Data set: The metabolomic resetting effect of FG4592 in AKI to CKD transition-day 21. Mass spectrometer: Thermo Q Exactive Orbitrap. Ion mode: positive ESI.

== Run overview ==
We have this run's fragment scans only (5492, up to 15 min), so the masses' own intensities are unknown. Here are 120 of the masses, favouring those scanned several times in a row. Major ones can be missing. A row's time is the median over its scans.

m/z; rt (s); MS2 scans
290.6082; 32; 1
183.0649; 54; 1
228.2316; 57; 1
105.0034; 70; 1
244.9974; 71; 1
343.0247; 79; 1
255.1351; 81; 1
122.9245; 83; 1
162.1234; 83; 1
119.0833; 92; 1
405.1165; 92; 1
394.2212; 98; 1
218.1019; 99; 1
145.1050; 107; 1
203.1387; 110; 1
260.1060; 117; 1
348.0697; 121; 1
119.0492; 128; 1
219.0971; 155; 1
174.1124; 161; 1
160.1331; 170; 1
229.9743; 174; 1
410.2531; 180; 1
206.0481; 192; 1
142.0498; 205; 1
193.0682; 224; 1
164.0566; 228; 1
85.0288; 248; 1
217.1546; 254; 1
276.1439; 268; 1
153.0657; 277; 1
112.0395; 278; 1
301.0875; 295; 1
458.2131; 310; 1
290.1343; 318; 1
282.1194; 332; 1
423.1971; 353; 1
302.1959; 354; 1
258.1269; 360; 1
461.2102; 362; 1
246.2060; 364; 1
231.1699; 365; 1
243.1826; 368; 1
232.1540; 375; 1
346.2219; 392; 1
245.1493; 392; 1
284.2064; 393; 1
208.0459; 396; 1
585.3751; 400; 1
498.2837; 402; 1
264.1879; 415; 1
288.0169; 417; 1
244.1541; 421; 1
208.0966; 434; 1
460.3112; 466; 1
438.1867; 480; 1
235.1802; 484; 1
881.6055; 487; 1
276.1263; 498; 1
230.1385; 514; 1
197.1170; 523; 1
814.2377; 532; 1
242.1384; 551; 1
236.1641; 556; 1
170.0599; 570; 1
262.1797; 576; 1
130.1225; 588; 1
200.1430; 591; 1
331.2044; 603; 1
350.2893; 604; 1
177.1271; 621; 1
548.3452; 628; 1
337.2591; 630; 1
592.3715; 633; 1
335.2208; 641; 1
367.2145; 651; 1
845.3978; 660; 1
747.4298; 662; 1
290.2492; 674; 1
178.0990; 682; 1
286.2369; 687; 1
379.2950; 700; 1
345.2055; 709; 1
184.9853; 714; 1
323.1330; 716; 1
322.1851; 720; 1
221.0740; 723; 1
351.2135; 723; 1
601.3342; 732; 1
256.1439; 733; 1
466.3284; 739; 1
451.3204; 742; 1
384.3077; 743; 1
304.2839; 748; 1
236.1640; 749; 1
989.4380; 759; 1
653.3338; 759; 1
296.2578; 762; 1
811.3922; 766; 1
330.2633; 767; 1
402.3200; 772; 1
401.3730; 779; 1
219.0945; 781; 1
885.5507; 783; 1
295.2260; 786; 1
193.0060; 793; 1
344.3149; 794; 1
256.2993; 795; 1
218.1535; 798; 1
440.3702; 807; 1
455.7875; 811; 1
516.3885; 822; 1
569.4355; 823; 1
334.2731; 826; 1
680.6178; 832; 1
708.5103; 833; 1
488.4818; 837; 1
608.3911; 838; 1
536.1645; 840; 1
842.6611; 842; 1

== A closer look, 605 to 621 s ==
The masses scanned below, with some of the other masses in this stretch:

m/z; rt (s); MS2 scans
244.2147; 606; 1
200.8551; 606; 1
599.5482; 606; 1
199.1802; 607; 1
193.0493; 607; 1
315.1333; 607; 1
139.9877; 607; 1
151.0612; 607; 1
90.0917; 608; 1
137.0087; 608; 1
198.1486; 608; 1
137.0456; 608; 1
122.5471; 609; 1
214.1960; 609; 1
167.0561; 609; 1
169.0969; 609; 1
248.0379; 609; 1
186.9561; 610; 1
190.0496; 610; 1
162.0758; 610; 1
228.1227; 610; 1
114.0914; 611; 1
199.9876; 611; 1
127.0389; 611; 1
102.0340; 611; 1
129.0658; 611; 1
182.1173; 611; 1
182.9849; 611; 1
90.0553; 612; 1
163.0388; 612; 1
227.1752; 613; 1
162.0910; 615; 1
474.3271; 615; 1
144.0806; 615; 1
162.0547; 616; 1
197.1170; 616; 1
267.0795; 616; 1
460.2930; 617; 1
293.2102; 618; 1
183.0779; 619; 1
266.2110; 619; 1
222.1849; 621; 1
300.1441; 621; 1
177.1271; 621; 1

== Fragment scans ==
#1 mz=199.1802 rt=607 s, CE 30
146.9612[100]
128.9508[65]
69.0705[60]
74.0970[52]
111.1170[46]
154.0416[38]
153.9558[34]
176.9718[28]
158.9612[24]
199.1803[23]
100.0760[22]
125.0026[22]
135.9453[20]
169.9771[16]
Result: C11H23N2O+; most likely C11H22N2O as [M+H]+. No structure assigned. Much of the strong signal is not assigned to this ion. The spectrum may be mixed.

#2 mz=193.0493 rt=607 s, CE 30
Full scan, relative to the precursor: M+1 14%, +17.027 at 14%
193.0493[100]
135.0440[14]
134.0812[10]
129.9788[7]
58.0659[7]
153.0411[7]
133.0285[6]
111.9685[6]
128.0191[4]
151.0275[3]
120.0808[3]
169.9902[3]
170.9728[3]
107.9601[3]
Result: Mass differences fit C2H4O2 to 133.0285. No formula scored well. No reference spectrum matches.

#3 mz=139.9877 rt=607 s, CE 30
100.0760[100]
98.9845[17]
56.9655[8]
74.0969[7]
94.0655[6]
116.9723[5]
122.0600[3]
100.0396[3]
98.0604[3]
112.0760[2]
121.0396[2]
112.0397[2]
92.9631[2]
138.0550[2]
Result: No formula scored well. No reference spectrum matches. The spectrum may be mixed.

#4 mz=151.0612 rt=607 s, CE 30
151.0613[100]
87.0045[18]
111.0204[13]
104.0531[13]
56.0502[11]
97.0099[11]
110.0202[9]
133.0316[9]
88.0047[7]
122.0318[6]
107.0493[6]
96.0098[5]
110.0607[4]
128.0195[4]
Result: Ion formula probably C5H12NO2S+. The selected precursor is its M+1 isotope peak. The spectrum may be mixed.

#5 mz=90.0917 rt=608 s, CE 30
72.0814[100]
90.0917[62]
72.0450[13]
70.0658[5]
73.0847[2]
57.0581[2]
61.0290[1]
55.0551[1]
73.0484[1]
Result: [M+H]+ of C4H11NO, probably Dimethylethanolamine, CN(C)CCO. Confidence 0.77. The spectrum may be mixed.
Fragment ions: m/z 72.0814 C4H10N+; m/z 90.0917 C4H12NO+ precursor
Candidates for C4H11NO [M+H]+, with the chance of each: Dimethylethanolamine, CN(C)CCO 0.77; none of these 0.23

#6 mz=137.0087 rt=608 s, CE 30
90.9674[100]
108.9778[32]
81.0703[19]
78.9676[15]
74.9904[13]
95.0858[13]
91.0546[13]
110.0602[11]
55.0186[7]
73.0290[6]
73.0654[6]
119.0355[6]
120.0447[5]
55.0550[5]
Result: Ion formula probably C4H9OS2+. Confidence 0.58. The spectrum may be mixed.
Fragment ions: m/z 55.0186 C3H3O+; m/z 55.0550 C4H7+; m/z 73.0654 C4H9O+; m/z 74.9904 C2H3OS+; m/z 78.9676 CH3S2+; m/z 90.9674 C2H3S2+; m/z 108.9778 C2H5OS2+

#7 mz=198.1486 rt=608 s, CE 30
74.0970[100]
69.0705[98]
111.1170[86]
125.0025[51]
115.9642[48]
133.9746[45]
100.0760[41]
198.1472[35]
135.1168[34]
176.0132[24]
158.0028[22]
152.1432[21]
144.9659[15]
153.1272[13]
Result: Ion formula probably C11H20NO2+. Confidence 0.80. The spectrum may be mixed.
Fragment ions: m/z 69.0705 C5H9+; m/z 74.0970 C4H12N+; m/z 100.0760 C5H10NO+; m/z 111.1170 C8H15+; m/z 135.1168 C10H15+; m/z 152.1432 C10H18N+; m/z 153.1272 C10H17O+; m/z 198.1472 C11H20NO2+ precursor

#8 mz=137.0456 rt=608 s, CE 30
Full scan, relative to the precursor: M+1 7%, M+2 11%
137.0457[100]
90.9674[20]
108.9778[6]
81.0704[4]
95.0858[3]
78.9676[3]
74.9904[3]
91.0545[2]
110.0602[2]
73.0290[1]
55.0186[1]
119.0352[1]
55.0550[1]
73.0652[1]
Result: Ion formula C5H5N4O+; adduct and structure open. A better scan would help confirm this.

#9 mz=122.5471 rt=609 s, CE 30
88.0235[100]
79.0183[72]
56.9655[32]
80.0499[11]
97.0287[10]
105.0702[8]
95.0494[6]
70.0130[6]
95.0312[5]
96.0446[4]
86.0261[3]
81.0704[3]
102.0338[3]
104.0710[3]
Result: No formula scored well. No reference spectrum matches. The spectrum may be mixed.

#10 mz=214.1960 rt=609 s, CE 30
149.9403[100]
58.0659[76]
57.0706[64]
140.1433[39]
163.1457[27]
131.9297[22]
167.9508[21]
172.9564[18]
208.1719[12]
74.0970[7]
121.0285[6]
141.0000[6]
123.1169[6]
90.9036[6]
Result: No formula scored well. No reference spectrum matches. The spectrum may be mixed.

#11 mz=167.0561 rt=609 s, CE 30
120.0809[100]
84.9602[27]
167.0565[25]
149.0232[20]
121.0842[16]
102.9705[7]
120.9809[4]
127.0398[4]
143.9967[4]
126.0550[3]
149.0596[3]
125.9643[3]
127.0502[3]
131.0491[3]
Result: Ion formula probably C6H7N4O2+. The call may need more than this one scan. Much of the strong signal is not assigned to this ion. The spectrum may be mixed.

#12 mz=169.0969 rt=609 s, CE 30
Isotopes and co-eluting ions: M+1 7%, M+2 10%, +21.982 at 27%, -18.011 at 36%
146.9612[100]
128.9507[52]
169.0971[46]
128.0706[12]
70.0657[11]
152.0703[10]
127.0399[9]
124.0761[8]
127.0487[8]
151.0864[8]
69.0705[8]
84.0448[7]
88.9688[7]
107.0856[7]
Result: Ion formula probably C8H13N2O2+. Much of the strong signal is not assigned to this ion.

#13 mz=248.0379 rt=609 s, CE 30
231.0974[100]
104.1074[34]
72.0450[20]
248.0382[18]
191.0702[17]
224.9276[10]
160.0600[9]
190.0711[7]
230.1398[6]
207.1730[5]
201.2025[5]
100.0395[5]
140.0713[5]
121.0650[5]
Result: No formula scored well. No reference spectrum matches.

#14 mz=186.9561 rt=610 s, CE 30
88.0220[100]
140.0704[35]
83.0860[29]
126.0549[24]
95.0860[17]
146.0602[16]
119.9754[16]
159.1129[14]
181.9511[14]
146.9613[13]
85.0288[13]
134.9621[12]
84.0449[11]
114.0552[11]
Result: No formula scored well. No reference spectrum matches. The spectrum may be mixed.

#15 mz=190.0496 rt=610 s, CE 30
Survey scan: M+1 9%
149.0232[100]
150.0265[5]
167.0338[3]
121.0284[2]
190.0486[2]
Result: Ion formula probably C10H8NO3+. Confidence 0.57.
Fragment ions: m/z 149.0232 C8H5O3+; m/z 190.0486 C10H8NO3+ precursor

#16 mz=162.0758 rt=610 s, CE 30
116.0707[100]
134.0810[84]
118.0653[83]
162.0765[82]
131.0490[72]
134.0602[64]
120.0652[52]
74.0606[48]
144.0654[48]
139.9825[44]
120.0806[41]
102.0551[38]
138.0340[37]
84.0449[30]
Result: C6H12NO4+; most likely C6H11NO4 as [M+H]+. No structure assigned. The spectrum may be mixed.

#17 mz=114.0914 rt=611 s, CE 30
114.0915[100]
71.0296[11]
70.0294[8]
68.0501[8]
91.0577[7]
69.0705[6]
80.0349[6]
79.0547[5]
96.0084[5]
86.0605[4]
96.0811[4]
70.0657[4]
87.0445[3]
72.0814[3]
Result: C6H12NO+; most likely C6H11NO as [M+H]+. No structure assigned. Confidence 0.77. The spectrum may be mixed.
Fragment ions: m/z 68.0501 C4H6N+; m/z 69.0705 C5H9+; m/z 70.0294 C3H4NO+; m/z 70.0657 C4H8N+; m/z 72.0814 C4H10N+; m/z 79.0547 C6H7+; m/z 86.0605 C4H8NO+; m/z 96.0811 C6H10N+; m/z 114.0915 C6H12NO+ precursor
Candidates for C6H11NO [M+H]+, with the chance of each: Caprolactam, OC1=NCCCCC1 0.22; 2-hydroxyhexanenitrile, CCCCC(O)C#N 0.04; none of these 0.74

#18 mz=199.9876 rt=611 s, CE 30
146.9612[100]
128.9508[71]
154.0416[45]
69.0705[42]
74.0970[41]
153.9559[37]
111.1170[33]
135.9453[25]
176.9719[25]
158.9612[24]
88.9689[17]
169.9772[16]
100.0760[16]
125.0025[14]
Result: Likely iron adduct ion: FeC5H8N2O3+. Confidence 0.96. The spectrum may be mixed.

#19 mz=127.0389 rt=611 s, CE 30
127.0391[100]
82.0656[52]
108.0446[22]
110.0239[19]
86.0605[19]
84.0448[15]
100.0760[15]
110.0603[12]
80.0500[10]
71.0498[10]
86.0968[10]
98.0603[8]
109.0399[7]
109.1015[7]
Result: By mass alone: 71.0498 C4H7O+. No formula scored well. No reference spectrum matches. The spectrum may be mixed.

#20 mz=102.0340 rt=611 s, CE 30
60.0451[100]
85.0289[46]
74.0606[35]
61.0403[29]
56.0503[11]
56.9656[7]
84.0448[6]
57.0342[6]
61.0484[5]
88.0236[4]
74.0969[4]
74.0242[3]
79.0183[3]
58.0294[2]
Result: No formula scored well. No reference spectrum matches. The spectrum may be mixed.

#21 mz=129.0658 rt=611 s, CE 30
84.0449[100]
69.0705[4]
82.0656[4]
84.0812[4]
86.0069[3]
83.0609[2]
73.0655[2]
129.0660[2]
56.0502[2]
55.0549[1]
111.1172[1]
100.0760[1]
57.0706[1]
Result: [M+H-H2O]+ of C5H10N2O3, probably Glutamine, NC(=O)CCC(N)C(=O)O. Confidence 0.86. Likely class: Carboxylic acids and derivatives. The spectrum may be mixed.
Fragment ions: m/z 84.0449 C4H6NO+; m/z 129.0660 C5H9N2O2+ precursor
Candidates for C5H10N2O3 [M+H-H2O]+, with the chance of each: Glutamine, NC(=O)CCC(N)C(=O)O 0.86; none of these 0.14

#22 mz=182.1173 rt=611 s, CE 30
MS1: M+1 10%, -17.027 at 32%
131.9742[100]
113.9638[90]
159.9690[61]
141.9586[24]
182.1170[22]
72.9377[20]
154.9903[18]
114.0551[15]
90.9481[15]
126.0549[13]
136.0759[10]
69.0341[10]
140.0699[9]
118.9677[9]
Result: Ion formula probably C10H16NO2+. Much of the strong signal is not assigned to this ion.

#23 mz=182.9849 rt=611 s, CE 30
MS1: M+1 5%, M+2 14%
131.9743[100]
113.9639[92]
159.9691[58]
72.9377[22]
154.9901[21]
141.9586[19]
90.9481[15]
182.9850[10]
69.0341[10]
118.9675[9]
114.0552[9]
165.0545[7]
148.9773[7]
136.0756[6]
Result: Likely inorganic or metal-containing ion. Confidence 0.80.

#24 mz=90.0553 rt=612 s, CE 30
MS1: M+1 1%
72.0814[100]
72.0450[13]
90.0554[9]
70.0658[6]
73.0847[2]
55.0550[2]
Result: Ion formula C3H8NO2+; adduct and structure open. Much of the strong signal is not assigned to this ion.

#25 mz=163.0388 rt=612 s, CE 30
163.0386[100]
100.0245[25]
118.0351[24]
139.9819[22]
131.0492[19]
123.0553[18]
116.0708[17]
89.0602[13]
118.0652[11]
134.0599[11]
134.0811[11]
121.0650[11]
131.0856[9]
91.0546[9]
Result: By mass alone: 116.0708 C5H10NO2+, 91.0546 C7H7+, 89.0602 C4H9O2+. Commonly read as 91.0546 (benzyl or tropylium), 89.0602 (polyethylene glycol unit), though other structures fit. No formula scored well. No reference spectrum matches. The spectrum may be mixed.

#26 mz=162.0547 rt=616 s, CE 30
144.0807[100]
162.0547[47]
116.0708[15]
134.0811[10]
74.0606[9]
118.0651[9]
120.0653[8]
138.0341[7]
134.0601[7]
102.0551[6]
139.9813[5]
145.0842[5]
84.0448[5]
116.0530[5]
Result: Ion formula probably C9H8NO2+. Much of the strong signal is not assigned to this ion. The spectrum may be mixed.

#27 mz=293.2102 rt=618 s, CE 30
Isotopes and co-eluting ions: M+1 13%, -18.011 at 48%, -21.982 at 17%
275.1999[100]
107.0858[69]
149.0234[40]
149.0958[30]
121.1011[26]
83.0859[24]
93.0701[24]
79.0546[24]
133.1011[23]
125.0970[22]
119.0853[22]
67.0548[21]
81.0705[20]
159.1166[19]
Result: Ion formula C18H29O3+; adduct and structure open. Confidence 0.98.
Fragment ions: m/z 67.0548 C5H7+; m/z 79.0546 C6H7+; m/z 81.0705 C6H9+; m/z 83.0859 C6H11+; m/z 93.0701 C7H9+; m/z 107.0858 C8H11+; m/z 119.0853 C9H11+; m/z 121.1011 C9H13+; m/z 125.0970 C8H13O+; m/z 133.1011 C10H13+; m/z 149.0958 C10H13O+; m/z 159.1166 C12H15+

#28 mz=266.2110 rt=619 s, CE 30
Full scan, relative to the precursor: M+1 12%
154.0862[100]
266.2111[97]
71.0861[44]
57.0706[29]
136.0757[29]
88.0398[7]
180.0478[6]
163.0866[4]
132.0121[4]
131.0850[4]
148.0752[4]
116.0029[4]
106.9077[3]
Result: [M+H]+ of C16H27NO2; a weak lead is CCCCCC(CC)NCCc1ccc(O)c(O)c1 or something close to it. Confidence 0.64.
Fragment ions: m/z 57.0706 C4H9+; m/z 71.0861 C5H11+; m/z 88.0398 C3H6NO2+; m/z 131.0850 C10H11+; m/z 136.0757 C8H10NO+; m/z 154.0862 C8H12NO2+; m/z 266.2111 C16H28NO2+ precursor
Candidates for C16H27NO2 [M+H]+, with the chance of each: CCCCCC(CC)NCCc1ccc(O)c(O)c1 0.47; CCCCCCC(C)NCCc1ccc(O)c(O)c1 (in silico) 0.03; none of these 0.50

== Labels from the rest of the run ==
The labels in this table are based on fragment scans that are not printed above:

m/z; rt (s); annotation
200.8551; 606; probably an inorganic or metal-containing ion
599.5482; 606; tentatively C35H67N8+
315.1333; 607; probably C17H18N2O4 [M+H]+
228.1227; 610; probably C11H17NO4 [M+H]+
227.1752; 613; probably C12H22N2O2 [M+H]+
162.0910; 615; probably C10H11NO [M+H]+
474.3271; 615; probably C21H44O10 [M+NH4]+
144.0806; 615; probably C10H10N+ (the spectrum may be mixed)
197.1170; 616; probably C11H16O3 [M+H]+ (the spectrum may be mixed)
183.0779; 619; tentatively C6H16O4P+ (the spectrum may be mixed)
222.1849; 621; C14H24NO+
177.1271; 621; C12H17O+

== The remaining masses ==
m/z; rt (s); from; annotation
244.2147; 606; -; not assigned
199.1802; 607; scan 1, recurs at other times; probably C11H22N2O [M+H]+ (the spectrum may be mixed) (perhaps background, or a peak's tail)
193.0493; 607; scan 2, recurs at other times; not assigned (perhaps background, or a peak's tail)
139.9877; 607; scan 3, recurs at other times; not assigned (perhaps background, or a peak's tail)
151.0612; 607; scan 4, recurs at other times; perhaps an isotope peak of C5H12NO2S+ (perhaps background, or a peak's tail)
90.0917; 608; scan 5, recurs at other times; likely Dimethylethanolamine, C4H11NO [M+H]+ (the spectrum may be mixed) (perhaps background, or a peak's tail)
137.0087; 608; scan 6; tentatively C4H9OS2+ (the spectrum may be mixed)
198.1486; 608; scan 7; tentatively C11H20NO2+ (the spectrum may be mixed)
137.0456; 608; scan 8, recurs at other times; probably C5H5N4O+ (perhaps background, or a peak's tail)
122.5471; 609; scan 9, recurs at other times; not assigned (perhaps background, or a peak's tail)
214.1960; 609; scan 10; not assigned
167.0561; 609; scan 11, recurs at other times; tentatively C6H7N4O2+ (the spectrum may be mixed) (perhaps background, or a peak's tail)
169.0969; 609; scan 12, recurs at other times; tentatively C8H13N2O2+ (the spectrum may be mixed) (perhaps background, or a peak's tail)
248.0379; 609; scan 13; not assigned
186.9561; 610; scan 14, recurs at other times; not assigned (perhaps background, or a peak's tail)
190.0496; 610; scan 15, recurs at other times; tentatively C10H8NO3+ (perhaps background, or a peak's tail)
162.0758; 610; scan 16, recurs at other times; probably C6H11NO4 [M+H]+ (the spectrum may be mixed) (perhaps background, or a peak's tail)
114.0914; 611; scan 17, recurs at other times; probably C6H11NO [M+H]+ (the spectrum may be mixed) (perhaps background, or a peak's tail)
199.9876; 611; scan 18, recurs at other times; probably an iron adduct ion (perhaps background, or a peak's tail)
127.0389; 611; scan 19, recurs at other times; not assigned (perhaps background, or a peak's tail)
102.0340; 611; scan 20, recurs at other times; not assigned (perhaps background, or a peak's tail)
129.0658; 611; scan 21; likely Glutamine, C5H10N2O3 [M+H-H2O]+ (the spectrum may be mixed)
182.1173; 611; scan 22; tentatively C10H16NO2+ (the spectrum may be mixed)
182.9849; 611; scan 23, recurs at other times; probably an inorganic or metal-containing ion (perhaps background, or a peak's tail)
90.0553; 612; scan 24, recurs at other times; probably C3H8NO2+ (the spectrum may be mixed) (perhaps background, or a peak's tail)
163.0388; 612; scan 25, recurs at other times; not assigned (perhaps background, or a peak's tail)
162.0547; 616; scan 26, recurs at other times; tentatively C9H8NO2+ (the spectrum may be mixed) (perhaps background, or a peak's tail)
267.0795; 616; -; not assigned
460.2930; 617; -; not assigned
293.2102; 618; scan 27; C18H29O3+
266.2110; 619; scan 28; tentatively CCCCCC(CC)NCCc1ccc(O)c(O)c1 or an isomer, C16H27NO2 [M+H]+
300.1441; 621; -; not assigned